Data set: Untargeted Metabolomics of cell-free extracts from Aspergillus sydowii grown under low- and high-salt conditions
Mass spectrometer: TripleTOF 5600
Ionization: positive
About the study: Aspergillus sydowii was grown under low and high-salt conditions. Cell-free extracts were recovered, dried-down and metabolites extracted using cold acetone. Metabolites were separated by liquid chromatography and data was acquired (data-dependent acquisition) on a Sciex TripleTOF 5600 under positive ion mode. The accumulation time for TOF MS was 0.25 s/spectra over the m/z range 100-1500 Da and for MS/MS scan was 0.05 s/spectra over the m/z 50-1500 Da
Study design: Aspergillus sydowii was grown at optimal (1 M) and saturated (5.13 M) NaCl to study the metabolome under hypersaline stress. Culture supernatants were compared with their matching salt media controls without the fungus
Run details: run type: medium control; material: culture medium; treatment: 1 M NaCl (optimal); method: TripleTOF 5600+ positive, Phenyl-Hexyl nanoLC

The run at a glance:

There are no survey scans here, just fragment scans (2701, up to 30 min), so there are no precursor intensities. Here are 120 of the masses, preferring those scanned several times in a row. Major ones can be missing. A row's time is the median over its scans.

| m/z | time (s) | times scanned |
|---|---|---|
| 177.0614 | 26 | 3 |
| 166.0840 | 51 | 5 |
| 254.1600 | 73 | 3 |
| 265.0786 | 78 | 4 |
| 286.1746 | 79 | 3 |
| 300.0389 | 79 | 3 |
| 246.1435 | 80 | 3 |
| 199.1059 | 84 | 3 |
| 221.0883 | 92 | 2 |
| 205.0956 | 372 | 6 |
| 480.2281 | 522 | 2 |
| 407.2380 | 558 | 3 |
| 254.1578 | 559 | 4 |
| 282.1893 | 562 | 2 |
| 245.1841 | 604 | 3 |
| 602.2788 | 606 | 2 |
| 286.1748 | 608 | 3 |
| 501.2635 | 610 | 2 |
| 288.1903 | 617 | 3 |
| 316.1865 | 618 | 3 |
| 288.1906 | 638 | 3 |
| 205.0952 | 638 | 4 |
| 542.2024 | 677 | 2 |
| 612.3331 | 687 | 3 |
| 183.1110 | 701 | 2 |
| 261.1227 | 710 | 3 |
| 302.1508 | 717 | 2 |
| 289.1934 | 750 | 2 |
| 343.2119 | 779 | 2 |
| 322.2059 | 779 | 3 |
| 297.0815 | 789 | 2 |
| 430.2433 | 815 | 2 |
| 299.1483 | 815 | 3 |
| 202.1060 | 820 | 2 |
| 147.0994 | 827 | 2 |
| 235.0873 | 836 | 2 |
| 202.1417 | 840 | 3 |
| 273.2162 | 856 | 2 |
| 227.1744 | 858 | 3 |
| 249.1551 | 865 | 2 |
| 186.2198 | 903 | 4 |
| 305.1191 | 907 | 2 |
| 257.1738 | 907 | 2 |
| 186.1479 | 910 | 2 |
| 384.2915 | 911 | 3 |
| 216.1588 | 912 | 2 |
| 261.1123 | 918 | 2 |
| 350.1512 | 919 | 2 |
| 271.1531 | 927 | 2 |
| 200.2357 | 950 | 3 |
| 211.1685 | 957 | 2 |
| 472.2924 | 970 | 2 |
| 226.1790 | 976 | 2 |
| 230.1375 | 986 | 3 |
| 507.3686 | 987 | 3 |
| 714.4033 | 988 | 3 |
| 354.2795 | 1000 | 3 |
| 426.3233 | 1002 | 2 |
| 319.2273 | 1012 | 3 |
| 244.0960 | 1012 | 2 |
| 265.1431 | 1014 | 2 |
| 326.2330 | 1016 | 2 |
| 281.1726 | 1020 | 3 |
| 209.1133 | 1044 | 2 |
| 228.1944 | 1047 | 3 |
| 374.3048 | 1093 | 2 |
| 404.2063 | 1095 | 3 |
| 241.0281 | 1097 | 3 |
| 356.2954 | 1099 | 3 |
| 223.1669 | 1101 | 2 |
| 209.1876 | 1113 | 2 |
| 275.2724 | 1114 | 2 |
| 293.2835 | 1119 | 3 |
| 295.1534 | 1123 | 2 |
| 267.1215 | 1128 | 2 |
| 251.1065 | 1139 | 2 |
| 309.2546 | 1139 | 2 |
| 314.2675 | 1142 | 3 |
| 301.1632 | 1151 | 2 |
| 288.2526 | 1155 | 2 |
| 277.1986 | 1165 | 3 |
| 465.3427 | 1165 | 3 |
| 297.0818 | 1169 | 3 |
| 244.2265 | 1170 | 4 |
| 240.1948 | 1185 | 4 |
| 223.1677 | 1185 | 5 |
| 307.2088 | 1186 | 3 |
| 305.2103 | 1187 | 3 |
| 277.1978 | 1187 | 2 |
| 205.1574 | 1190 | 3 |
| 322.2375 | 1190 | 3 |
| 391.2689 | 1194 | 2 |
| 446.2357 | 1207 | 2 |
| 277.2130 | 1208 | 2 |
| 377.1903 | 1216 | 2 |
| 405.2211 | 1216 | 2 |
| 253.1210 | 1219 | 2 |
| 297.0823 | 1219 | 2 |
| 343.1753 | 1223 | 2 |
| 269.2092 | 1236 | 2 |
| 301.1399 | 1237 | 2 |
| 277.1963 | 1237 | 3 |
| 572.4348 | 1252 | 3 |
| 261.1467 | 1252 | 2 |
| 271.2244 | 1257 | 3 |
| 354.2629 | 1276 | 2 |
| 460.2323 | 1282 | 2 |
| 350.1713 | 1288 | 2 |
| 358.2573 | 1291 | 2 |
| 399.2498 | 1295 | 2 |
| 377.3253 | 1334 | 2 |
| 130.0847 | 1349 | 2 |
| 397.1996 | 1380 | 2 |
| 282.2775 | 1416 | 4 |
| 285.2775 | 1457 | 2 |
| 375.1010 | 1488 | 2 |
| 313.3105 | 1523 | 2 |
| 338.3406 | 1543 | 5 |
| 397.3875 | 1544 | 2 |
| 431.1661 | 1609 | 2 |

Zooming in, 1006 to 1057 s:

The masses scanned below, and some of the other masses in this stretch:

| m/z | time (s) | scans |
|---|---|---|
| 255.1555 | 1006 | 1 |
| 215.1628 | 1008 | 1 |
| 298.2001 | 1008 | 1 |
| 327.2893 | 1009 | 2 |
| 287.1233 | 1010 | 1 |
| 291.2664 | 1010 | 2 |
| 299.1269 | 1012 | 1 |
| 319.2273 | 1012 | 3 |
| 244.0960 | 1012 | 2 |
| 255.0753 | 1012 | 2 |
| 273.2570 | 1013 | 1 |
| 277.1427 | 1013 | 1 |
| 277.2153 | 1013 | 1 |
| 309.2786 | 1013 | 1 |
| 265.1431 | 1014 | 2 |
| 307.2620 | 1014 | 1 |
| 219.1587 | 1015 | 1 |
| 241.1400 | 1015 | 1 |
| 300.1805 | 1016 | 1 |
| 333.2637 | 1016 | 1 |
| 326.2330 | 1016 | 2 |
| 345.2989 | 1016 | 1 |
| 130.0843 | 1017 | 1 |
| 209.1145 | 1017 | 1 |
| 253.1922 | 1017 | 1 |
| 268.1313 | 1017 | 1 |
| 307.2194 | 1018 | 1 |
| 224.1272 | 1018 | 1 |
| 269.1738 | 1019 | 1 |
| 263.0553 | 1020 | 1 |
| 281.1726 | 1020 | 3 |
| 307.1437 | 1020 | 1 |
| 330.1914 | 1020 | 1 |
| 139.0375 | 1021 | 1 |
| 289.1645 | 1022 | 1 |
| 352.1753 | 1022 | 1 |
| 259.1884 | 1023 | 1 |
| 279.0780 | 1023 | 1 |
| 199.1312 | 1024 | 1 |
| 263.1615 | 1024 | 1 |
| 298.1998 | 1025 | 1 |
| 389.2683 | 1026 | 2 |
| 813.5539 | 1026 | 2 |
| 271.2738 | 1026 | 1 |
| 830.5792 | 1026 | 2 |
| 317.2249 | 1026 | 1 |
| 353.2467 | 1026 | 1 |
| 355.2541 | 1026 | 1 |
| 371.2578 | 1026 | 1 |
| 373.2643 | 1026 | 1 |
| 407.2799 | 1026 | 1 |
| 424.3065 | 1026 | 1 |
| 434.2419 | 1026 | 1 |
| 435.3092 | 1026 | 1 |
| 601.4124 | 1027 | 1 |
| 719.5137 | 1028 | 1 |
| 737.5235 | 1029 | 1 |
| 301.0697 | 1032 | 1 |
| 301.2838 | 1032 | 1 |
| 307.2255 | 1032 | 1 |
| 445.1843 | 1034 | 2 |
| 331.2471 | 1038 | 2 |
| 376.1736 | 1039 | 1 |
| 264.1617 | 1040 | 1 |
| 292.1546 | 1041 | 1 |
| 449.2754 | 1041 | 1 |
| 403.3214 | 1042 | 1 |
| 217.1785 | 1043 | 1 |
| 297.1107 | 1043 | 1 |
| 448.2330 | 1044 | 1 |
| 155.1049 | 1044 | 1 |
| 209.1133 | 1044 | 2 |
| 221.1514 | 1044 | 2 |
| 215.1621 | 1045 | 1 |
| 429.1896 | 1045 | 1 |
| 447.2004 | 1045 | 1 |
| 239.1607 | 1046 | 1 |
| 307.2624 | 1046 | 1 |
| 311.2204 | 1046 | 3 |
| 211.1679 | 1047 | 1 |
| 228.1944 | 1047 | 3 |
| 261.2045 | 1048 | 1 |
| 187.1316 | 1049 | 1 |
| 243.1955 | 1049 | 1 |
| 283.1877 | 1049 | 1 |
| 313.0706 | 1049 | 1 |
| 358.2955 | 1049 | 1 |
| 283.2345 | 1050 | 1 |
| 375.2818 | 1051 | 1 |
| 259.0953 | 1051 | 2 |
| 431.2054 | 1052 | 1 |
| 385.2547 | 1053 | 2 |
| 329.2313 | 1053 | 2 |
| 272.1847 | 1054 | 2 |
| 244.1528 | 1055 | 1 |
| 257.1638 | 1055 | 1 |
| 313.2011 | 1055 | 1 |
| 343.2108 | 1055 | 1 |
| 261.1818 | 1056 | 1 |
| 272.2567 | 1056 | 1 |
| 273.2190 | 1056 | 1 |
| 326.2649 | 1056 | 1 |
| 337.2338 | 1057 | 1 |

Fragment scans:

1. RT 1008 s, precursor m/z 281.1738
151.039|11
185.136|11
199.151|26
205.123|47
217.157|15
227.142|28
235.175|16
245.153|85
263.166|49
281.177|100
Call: C16H25O4+; most likely C16H24O4 as [M+H]+. No structure assigned.
Peaks: m/z 281.177 precursor; m/z 263.166 C16H23O3+; m/z 245.153 C16H21O2+; m/z 227.142 C16H19O+; m/z 205.123 C13H17O2+; m/z 199.151 C15H19+; m/z 151.039 C8H7O3+

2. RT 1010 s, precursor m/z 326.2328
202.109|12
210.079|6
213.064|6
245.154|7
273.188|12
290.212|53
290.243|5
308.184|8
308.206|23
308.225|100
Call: Ion formula probably C18H32NO4+.
Peaks: m/z 308.225 C18H30NO3+; m/z 290.212 C18H28NO2+; m/z 273.188 C18H25O2+; m/z 245.154 C16H21O2+; m/z 202.109 C9H16NO4+

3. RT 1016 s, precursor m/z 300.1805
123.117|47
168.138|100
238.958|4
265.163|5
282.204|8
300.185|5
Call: Ion formula probably C15H26NO5+.
Peaks: m/z 300.185 precursor; m/z 168.138 C10H18NO+; m/z 123.117 C9H15+

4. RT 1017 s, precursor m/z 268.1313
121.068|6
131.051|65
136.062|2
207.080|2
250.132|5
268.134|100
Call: Ion formula C17H18NO2+; adduct and structure open. Likely class: Cinnamic acids and derivatives.
Peaks: m/z 268.134 precursor; m/z 131.051 C9H7O+

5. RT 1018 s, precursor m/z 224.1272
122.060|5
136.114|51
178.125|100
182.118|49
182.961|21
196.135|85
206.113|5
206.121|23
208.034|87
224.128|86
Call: Ion formula C12H18NO3+; adduct and structure open.
Peaks: m/z 224.128 precursor; m/z 196.135 C11H18NO2+; m/z 182.118 C10H16NO2+; m/z 178.125 C11H16NO+; m/z 136.114 C9H14N+; m/z 122.060 C7H8NO+

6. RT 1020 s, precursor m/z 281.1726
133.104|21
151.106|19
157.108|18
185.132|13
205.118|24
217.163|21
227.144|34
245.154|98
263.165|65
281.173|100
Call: Ion formula C16H25O4+; adduct and structure open.
Peaks: m/z 281.173 precursor; m/z 263.165 C16H23O3+; m/z 245.154 C16H21O2+; m/z 227.144 C16H19O+; m/z 185.132 C14H17+; m/z 133.104 C10H13+
Chance of each structure for C16H24O4 [M+H]+: CC1CCCC=CC2CC(O)CC2C(O)C=CC(=O)O1: 0.09; C=C1C(=O)OC2CC(C)C3(C)CC(O)C(O)C3(C)CC12: 0.04; not listed: 0.87

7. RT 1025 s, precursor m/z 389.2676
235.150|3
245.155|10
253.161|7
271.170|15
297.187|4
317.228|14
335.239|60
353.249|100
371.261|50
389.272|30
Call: Ion formula C24H37O4+; adduct and structure open. Likely class: Steroids and steroid derivatives.
Peaks: m/z 389.272 precursor; m/z 371.261 C24H35O3+; m/z 353.249 C24H33O2+; m/z 335.239 C24H31O+; m/z 317.228 C24H29+; m/z 271.170 C18H23O2+; m/z 245.155 C16H21O2+

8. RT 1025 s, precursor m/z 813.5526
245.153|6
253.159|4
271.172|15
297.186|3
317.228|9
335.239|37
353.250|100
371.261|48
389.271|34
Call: Ion formula C48H77O10+; adduct and structure open. Likely class: Steroids and steroid derivatives.
Peaks: m/z 389.271 C24H37O4+; m/z 371.261 C24H35O3+; m/z 353.250 C24H33O2+; m/z 335.239 C24H31O+; m/z 317.228 C24H29+; m/z 271.172 C18H23O2+; m/z 245.153 C16H21O2+

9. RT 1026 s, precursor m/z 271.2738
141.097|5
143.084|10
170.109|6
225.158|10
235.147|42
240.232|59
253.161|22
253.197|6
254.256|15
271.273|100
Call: Ion formula C16H35N2O+; adduct and structure open. A better scan would help confirm this.

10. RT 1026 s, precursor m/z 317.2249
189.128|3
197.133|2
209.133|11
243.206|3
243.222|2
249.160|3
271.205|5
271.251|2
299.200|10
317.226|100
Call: Ion formula probably C24H29+. This ion alone may not settle the call.

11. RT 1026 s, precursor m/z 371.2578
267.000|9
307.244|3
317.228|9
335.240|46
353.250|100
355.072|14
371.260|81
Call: Ion formula C24H35O3+; adduct and structure open. May be an in-source fragment.
Peaks: m/z 371.260 precursor; m/z 353.250 C24H33O2+; m/z 335.240 C24H31O+; m/z 317.228 C24H29+

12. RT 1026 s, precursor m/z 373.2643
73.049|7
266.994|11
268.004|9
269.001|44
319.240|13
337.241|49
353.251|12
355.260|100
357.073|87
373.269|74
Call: Ion formula probably C24H35O3+. The selected precursor is its M+2 isotope peak.

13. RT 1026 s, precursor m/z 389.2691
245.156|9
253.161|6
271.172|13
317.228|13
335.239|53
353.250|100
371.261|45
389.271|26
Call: Ion formula C24H37O4+; adduct and structure open. Likely class: Steroids and steroid derivatives.
Peaks: m/z 389.271 precursor; m/z 371.261 C24H35O3+; m/z 353.250 C24H33O2+; m/z 335.239 C24H31O+; m/z 317.228 C24H29+; m/z 271.172 C18H23O2+; m/z 245.156 C16H21O2+

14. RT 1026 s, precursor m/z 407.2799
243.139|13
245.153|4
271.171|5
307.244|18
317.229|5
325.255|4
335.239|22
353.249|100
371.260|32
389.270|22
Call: [M+H]+ of C24H38O5; best candidate, uncertain: 3-alpha-7-beta-12-keto, CC(CCC(=O)O)C1CCC2C3C(O)CC4CC(O)CCC4(C)C3CC(=O)C12C. Likely class: Steroids and steroid derivatives.
Peaks: m/z 389.270 C24H37O4+; m/z 371.260 C24H35O3+; m/z 353.249 C24H33O2+; m/z 335.239 C24H31O+; m/z 325.255 C23H33O+; m/z 317.229 C24H29+; m/z 307.244 C23H31+
Chance of each structure for C24H38O5 [M+H]+: 3-alpha-7-beta-12-keto, CC(CCC(=O)O)C1CCC2C3C(O)CC4CC(O)CCC4(C)C3CC(=O)C12C: 0.55; 3alpha,12beta-Dihydroxy-11-oxo-5beta-cholan-24-oic Acid, CC(CCC(=O)O)C1CCC2C3CCC4CC(O)CCC4(C)C3C(=O)C(O)C12C: 0.05; CC(CCC(=O)O)C1CC(=O)C2C3CCC4CC(O)CCC4(C)C3CC(O)C12C: 0.04; not listed: 0.36

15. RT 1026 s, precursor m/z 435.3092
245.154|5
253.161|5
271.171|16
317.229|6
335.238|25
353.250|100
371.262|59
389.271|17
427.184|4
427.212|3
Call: C26H43O5+; most likely C26H42O5 as [M+H]+. No structure assigned. Likely class: Steroids and steroid derivatives.
Peaks: m/z 389.271 C24H37O4+; m/z 371.262 C24H35O3+; m/z 353.250 C24H33O2+; m/z 335.238 C24H31O+; m/z 317.229 C24H29+; m/z 245.154 C16H21O2+
Chance of each structure for C26H42O5 [M+H]+: CCOC(=O)CCC(C)C1CCC2C3C(O)CC4CC(O)CCC4(C)C3CC(=O)C12C (in silico): 0.19; not listed: 0.81

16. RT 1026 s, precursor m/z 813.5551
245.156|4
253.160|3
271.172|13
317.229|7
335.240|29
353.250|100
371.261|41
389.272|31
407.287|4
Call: Appears at about the same time as scan 14, and the two masses fit one molecule, C24H38O5, as [M+H]+ there and [2M+H]+ here. That would make the ion C48H77O10+.
Peaks: m/z 389.272 C24H37O4+; m/z 371.261 C24H35O3+; m/z 353.250 C24H33O2+; m/z 335.240 C24H31O+; m/z 317.229 C24H29+; m/z 271.172 C18H23O2+; m/z 245.156 C16H21O2+

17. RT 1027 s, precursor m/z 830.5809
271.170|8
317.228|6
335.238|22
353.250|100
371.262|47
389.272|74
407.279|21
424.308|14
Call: Elutes with scan 14, and the two masses fit one molecule, C24H38O5, as [M+H]+ there and [2M+NH4]+ here. Likely 3-alpha-7-beta-12-keto, CC(CCC(=O)O)C1CCC2C3C(O)CC4CC(O)CCC4(C)C3CC(=O)C12C or a close isomer (C24H38O5, [2M+NH4]+). This ion alone may not settle the call.
Peaks: m/z 424.308 C24H42NO5+; m/z 389.272 C24H37O4+; m/z 371.262 C24H35O3+; m/z 353.250 C24H33O2+; m/z 335.238 C24H31O+; m/z 317.228 C24H29+; m/z 271.170 C18H23O2+

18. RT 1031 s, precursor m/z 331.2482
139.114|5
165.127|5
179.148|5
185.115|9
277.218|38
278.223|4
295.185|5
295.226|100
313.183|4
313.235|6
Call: C18H35O5+; most likely C18H34O5 as [M+H]+. No structure assigned. Likely class: Fatty Acyls.
Peaks: m/z 295.226 C18H31O3+; m/z 277.218 C18H29O2+; m/z 165.127 C11H17O+; m/z 139.114 C9H15O+

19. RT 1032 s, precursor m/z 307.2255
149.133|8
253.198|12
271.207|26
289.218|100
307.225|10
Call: C19H31O3+; most likely C19H30O3 as [M+H]+. No structure assigned.
Peaks: m/z 307.225 precursor; m/z 289.218 C19H29O2+; m/z 271.207 C19H27O+; m/z 253.198 C19H25+; m/z 149.133 C11H17+

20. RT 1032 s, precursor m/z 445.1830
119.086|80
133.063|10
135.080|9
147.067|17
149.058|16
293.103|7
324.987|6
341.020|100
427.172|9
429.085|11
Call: Reads as siloxane background ion.

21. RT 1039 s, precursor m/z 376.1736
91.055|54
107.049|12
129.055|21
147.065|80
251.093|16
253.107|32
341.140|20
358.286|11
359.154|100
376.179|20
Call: C20H26NO6+; most likely C20H22O6 as [M+NH4]+. No structure assigned.
Peaks: m/z 376.179 precursor; m/z 359.154 C20H23O6+; m/z 341.140 C20H21O5+; m/z 253.107 C13H17O5+; m/z 251.093 C13H15O5+; m/z 147.065 C6H11O4+; m/z 129.055 C6H9O3+; m/z 107.049 C7H7O+; m/z 91.055 C7H7+
Chance of each structure for C20H22O6 [M+NH4]+: OCC(O)C1OC(c2ccccc2)OC2COC(c3ccccc3)OC21: 0.16; OCC1OC(c2ccccc2)OC2COC(c3ccccc3)OC2C1O: 0.06; OCC1OC(c2ccccc2)OCC2OC(c3ccccc3)OC2C1O: 0.05; OC1COC(c2ccccc2)OCC2OC(c3ccccc3)OC2C1O: 0.05; OCC1OC(c2ccccc2)OC2C(CO)OC(c3ccccc3)OC12: 0.04; not listed: 0.64

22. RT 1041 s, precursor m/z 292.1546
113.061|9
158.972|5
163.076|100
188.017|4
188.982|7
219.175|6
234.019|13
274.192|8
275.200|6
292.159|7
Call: Ion formula probably C16H22NO4+.
Peaks: m/z 292.159 precursor; m/z 163.076 C10H11O2+; m/z 113.061 C6H9O2+

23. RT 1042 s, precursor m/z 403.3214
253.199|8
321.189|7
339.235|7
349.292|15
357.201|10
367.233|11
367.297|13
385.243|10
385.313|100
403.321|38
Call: C26H43O3+; most likely C26H42O3 as [M+H]+. No structure assigned.
Peaks: m/z 403.321 precursor; m/z 385.313 C26H41O2+; m/z 367.297 C26H39O+; m/z 349.292 C26H37+

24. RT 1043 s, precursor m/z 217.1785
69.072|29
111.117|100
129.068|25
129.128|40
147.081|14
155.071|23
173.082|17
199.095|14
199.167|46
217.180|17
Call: C12H25O3+; most likely C12H24O3 as [M+H]+. No structure assigned.
Peaks: m/z 217.180 precursor; m/z 129.128 C8H17O+; m/z 111.117 C8H15+; m/z 69.072 C5H9+
Chance of each structure for C12H24O3 [M+H]+: CC(C)C(=O)OCC(C)(C)C(O)C(C)C: 0.20; 3-hydroxy-2,4,4-trimethylpentyl 2-methylpropanoate, CC(C)C(=O)OCC(C)C(O)C(C)(C)C: 0.03; Propanoic acid, 2-methyl-, 2-ethyl-3-hydroxyhexyl ester, CCCC(O)C(CC)COC(=O)C(C)C: 0.03; not listed: 0.74

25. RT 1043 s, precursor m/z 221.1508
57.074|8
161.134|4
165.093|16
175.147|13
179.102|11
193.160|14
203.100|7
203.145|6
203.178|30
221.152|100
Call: Ion formula probably C14H21O2+. A better scan would help confirm this.

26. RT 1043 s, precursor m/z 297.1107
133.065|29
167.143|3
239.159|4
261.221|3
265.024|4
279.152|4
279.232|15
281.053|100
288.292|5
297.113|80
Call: Ion formula probably C16H18NaO4+. This ion alone may not settle the call. Much of the strong signal is not assigned to this ion.

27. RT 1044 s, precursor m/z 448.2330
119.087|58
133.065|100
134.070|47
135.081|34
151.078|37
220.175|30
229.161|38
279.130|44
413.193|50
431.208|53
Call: Ion formula probably C24H34NO7+.
Peaks: m/z 431.208 C24H31O7+; m/z 413.193 C24H29O6+; m/z 229.161 C16H21O+; m/z 151.078 C9H11O2+; m/z 135.081 C9H11O+; m/z 133.065 C9H9O+; m/z 119.087 C9H11+

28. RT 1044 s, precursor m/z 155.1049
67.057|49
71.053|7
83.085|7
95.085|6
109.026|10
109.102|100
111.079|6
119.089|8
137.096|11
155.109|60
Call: Ion formula probably C9H15O2+. A better scan would help confirm this.
Peaks: m/z 155.109 precursor; m/z 137.096 C9H13O+; m/z 111.079 C7H11O+; m/z 109.102 C8H13+; m/z 95.085 C7H11+; m/z 83.085 C6H11+

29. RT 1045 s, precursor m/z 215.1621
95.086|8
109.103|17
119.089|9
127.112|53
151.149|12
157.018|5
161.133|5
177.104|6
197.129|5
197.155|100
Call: Ion formula probably C12H23O3+.
Peaks: m/z 197.155 C12H21O2+; m/z 161.133 C12H17+; m/z 151.149 C11H19+; m/z 127.112 C8H15O+; m/z 109.103 C8H13+; m/z 95.086 C7H11+
Chance of each structure for C12H22O3 [M+H]+: 5-oxododecanoic Acid, CCCCCCCC(=O)CCCC(=O)O: 0.15; 9-keto lauric acid, CCCC(=O)CCCCCCCC(=O)O: 0.04; not listed: 0.81

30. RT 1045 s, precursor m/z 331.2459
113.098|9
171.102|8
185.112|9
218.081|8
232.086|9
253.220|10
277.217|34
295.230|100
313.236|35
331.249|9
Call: C18H35O5+; most likely C18H34O5 as [M+H]+. No structure assigned. Likely class: Fatty Acyls.
Peaks: m/z 331.249 precursor; m/z 313.236 C18H33O4+; m/z 295.230 C18H31O3+; m/z 277.217 C18H29O2+; m/z 253.220 C16H29O2+; m/z 171.102 C9H15O3+; m/z 113.098 C7H13O+

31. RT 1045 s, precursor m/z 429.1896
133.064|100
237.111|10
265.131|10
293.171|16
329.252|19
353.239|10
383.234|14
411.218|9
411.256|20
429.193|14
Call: Ion formula probably C24H29O7+. This ion alone may not settle the call.
Peaks: m/z 429.193 precursor; m/z 265.131 C11H21O7+; m/z 237.111 C13H17O4+; m/z 133.064 C9H9O+

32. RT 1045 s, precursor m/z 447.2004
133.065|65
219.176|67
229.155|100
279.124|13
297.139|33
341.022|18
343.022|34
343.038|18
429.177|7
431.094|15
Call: Ion formula probably C24H31O8+. A better scan would help confirm this.

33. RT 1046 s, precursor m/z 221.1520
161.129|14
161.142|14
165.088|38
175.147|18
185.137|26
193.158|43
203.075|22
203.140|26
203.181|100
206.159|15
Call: Ion formula probably C14H21O2+. A better scan would help confirm this.

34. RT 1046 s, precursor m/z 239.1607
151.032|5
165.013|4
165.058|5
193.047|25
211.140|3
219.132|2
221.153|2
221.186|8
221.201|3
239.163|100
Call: Ion formula C12H24NaO3+; adduct and structure open. This ion alone may not settle the call.

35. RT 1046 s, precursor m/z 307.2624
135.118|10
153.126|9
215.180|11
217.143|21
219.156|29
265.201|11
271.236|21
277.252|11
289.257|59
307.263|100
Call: Ion formula probably C20H35O2+.
Peaks: m/z 307.263 precursor; m/z 289.257 C20H33O+; m/z 277.252 C19H33O+; m/z 135.118 C10H15+

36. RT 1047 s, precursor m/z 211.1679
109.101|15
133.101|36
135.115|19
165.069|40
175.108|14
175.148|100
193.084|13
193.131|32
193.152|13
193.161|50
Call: Ion formula probably C13H23O2+. A better scan would help confirm this.
Peaks: m/z 193.161 C13H21O+; m/z 175.148 C13H19+; m/z 133.101 C10H13+; m/z 109.101 C8H13+
Chance of each structure for C13H22O2 [M+H]+: 2-[(6S)-6-methyloctyl]-2H-uran-5-one, CCC(C)CCCCCC1C=CC(=O)O1: 0.11; 5-methyl-4-[(Z)-oct-1-enyl]oxolan-2-one, CCCCCCC=CC1CC(=O)OC1C: 0.04; 2-nonyl-2H-furan-5-one, CCCCCCCCCC1C=CC(=O)O1: 0.03; not listed: 0.82

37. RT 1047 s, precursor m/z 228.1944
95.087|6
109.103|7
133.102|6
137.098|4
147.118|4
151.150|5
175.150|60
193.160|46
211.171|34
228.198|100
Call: Ion formula C13H26NO2+; adduct and structure open. Likely class: Fatty Acyls.
Peaks: m/z 228.198 precursor; m/z 211.171 C13H23O2+; m/z 193.160 C13H21O+; m/z 175.150 C13H19+; m/z 151.150 C11H19+; m/z 147.118 C11H15+; m/z 133.102 C10H13+; m/z 109.103 C8H13+; m/z 95.087 C7H11+

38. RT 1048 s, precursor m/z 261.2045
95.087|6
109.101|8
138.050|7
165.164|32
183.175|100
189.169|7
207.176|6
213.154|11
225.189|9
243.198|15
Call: C14H29O4+; most likely C14H28O4 as [M+H]+. No structure assigned.
Peaks: m/z 243.198 C14H27O3+; m/z 207.176 C14H23O+; m/z 183.175 C12H23O+; m/z 165.164 C12H21+; m/z 109.101 C8H13+; m/z 95.087 C7H11+

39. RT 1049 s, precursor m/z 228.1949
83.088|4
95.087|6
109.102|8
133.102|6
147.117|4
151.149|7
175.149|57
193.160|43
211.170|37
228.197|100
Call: Ion formula C13H26NO2+; adduct and structure open. Likely class: Fatty Acyls.
Peaks: m/z 228.197 precursor; m/z 211.170 C13H23O2+; m/z 193.160 C13H21O+; m/z 175.149 C13H19+; m/z 151.149 C11H19+; m/z 147.117 C11H15+; m/z 133.102 C10H13+; m/z 109.102 C8H13+; m/z 95.087 C7H11+

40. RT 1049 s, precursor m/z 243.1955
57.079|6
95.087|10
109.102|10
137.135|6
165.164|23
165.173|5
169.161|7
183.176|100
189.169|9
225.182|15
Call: Appears at about the same time as scan 38, and the two masses fit one molecule, C14H28O4, as [M+H]+ there and [M+H-H2O]+ here. The ion is then C14H27O3+.
Peaks: m/z 183.176 C12H23O+; m/z 169.161 C11H21O+; m/z 165.164 C12H21+; m/z 137.135 C10H17+; m/z 109.102 C8H13+; m/z 95.087 C7H11+

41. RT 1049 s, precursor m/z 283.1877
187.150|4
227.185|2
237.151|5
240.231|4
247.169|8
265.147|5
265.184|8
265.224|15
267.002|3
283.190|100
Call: Comes out with scan 38, and the two masses fit one molecule, C14H28O4, as [M+H]+ there and [M+Na]+ here. So this ion is probably C14H28NaO4+.

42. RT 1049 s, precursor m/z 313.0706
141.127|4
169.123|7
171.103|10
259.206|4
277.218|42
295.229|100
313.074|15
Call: Ion formula probably C17H13O6+. A better scan would help confirm this. Much of the strong signal is not assigned to this ion.

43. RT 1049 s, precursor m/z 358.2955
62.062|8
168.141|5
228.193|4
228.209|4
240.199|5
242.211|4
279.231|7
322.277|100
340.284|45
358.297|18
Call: Ion formula C20H40NO4+; adduct and structure open.
Peaks: m/z 358.297 precursor; m/z 340.284 C20H38NO3+; m/z 322.277 C20H36NO2+; m/z 279.231 C18H31O2+; m/z 242.211 C14H28NO2+; m/z 240.199 C14H26NO2+; m/z 168.141 C10H18NO+; m/z 62.062 C2H8NO+

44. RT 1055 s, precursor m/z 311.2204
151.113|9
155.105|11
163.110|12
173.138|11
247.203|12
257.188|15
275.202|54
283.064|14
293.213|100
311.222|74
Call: C18H31O4+; most likely C18H30O4 as [M+H]+. No structure assigned.
Peaks: m/z 311.222 precursor; m/z 293.213 C18H29O3+; m/z 275.202 C18H27O2+; m/z 151.113 C10H15O+

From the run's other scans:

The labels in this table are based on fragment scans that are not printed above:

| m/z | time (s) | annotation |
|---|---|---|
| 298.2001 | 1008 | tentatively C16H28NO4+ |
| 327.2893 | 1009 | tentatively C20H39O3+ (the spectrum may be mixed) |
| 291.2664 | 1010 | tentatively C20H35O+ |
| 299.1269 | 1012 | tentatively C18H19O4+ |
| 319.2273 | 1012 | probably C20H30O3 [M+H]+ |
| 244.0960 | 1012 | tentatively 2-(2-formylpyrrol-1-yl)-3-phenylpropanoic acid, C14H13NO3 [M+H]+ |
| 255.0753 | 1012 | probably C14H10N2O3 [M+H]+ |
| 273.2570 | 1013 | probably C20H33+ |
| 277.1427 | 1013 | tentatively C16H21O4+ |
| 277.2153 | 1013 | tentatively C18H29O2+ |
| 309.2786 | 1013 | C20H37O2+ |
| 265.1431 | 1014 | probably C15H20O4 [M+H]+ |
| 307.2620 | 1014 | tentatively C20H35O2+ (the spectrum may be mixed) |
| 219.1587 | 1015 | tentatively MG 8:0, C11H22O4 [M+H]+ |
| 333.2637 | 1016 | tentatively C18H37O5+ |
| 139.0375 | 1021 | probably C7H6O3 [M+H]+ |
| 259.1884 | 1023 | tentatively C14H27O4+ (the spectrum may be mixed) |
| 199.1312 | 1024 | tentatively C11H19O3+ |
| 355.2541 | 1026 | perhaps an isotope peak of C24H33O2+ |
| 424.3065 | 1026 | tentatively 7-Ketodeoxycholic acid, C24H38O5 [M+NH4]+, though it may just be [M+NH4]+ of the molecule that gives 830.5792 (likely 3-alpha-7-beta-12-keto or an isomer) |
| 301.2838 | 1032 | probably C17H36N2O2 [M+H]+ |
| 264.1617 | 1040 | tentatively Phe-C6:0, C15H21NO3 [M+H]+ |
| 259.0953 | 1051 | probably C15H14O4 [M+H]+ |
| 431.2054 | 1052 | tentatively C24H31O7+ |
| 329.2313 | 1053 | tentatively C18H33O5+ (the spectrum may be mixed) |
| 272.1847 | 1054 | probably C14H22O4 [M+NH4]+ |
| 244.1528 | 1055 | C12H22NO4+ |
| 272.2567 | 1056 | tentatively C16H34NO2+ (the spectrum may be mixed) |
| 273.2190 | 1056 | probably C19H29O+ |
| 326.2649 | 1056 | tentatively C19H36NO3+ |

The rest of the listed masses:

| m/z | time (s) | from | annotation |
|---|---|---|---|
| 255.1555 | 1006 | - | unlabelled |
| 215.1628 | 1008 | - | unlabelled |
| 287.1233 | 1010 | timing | probably [M+Na]+ of the molecule that gives 265.1431 (C15H20O4) |
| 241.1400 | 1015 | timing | probably [M+Na]+ of the molecule that gives 219.1587 (tentatively MG 8:0) |
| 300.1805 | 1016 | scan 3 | tentatively C15H26NO5+ |
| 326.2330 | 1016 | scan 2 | tentatively C18H32NO4+ |
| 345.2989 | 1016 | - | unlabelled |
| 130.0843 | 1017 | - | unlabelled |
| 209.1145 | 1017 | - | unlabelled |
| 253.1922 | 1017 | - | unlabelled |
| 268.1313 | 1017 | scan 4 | C17H18NO2+ |
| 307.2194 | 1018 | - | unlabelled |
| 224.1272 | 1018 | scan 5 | C12H18NO3+ |
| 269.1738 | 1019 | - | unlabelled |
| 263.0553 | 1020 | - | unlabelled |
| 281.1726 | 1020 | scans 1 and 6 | probably C16H24O4 [M+H]+ |
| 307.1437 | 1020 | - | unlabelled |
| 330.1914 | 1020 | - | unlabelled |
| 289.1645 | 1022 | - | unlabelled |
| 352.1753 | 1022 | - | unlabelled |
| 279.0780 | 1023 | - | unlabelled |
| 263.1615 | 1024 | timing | probably [M+H-H2O]+ of the molecule that gives 281.1726 (C16H24O4) |
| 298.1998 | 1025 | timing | probably [M+NH4]+ of the molecule that gives 281.1726 (C16H24O4) |
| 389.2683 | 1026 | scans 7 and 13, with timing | probably [M+H-H2O]+ of the molecule that gives 830.5792 (likely 3-alpha-7-beta-12-keto or an isomer) |
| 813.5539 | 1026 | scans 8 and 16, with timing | probably [2M+H]+ of the molecule that gives 830.5792 (likely 3-alpha-7-beta-12-keto or an isomer) |
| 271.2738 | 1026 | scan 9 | probably C16H35N2O+ |
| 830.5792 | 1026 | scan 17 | likely 3-alpha-7-beta-12-keto or an isomer, C24H38O5 [2M+NH4]+ |
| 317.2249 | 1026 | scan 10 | tentatively C24H29+ |
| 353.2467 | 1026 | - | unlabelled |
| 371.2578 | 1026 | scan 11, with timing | probably [M+H-2H2O]+ of the molecule that gives 830.5792 (likely 3-alpha-7-beta-12-keto or an isomer) |
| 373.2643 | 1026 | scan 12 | perhaps an isotope peak of C24H35O3+ |
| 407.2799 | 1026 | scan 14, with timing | probably [M+H]+ of the molecule that gives 830.5792 (likely 3-alpha-7-beta-12-keto or an isomer) |
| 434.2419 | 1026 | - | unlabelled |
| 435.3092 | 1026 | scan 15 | probably C26H42O5 [M+H]+ |
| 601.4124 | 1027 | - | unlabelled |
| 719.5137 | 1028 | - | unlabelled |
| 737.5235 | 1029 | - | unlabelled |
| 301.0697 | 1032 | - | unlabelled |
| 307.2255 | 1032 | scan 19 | probably C19H30O3 [M+H]+ |
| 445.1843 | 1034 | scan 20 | probably a siloxane background ion |
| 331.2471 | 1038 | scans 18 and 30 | probably C18H34O5 [M+H]+ |
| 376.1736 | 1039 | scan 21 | probably C20H22O6 [M+NH4]+ |
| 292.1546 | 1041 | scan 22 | tentatively C16H22NO4+ |
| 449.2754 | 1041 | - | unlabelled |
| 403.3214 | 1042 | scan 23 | probably C26H42O3 [M+H]+ |
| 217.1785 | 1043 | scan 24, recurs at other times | probably C12H24O3 [M+H]+ (perhaps background, or a peak's tail) |
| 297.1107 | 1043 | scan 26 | tentatively C16H18NaO4+ (the spectrum may be mixed) |
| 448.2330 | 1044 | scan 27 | tentatively C24H34NO7+ |
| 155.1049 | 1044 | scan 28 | tentatively C9H15O2+ |
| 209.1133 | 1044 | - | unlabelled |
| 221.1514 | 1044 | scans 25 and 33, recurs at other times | tentatively C14H21O2+ (perhaps background, or a peak's tail) |
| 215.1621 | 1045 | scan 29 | tentatively C12H23O3+ |
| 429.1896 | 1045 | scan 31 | tentatively C24H29O7+ |
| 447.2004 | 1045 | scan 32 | tentatively C24H31O8+ |
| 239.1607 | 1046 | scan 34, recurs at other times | probably C12H24NaO3+ (perhaps background, or a peak's tail) |
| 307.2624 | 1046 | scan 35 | tentatively C20H35O2+ |
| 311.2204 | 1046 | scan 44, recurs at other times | probably C18H30O4 [M+H]+ (perhaps background, or a peak's tail) |
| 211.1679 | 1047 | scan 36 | tentatively C13H23O2+ |
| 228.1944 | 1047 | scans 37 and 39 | C13H26NO2+ |
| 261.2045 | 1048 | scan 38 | probably C14H28O4 [M+H]+ |
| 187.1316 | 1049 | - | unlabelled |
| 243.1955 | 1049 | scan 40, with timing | probably [M+H-H2O]+ of the molecule that gives 261.2045 (C14H28O4) |
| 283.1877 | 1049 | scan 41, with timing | probably [M+Na]+ of the molecule that gives 261.2045 (C14H28O4) |
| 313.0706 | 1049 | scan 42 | tentatively C17H13O6+ (the spectrum may be mixed) |
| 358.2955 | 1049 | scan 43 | C20H40NO4+ |
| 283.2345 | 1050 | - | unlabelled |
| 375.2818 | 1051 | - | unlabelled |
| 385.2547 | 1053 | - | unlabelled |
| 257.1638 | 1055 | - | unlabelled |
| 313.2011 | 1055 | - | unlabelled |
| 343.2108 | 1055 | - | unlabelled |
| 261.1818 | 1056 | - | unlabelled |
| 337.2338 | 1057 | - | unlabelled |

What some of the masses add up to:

- At 1014 s, 2 masses probably come from one molecule, C15H20O4: 265.1431 [M+H]+ and 287.1233 [M+Na]+.
- At 1015 s, 2 masses probably come from one molecule, tentatively MG 8:0 (C11H22O4): 219.1587 [M+H]+ and 241.1400 [M+Na]+.
- At 1020 s, 3 masses probably come from one molecule, C16H24O4: 281.1726 [M+H]+, 298.1998 [M+NH4]+ and 263.1615 [M+H-H2O]+.
- At 1026 s, 5 masses probably come from one molecule, likely 3-alpha-7-beta-12-keto or an isomer (C24H38O5): 830.5792 [2M+NH4]+, 407.2799 [M+H]+, 389.2683 [M+H-H2O]+, 371.2578 [M+H-2H2O]+ and 813.5539 [2M+H]+.
- At 1048 s, 3 masses probably come from one molecule, C14H28O4: 261.2045 [M+H]+, 283.1877 [M+Na]+ and 243.1955 [M+H-H2O]+.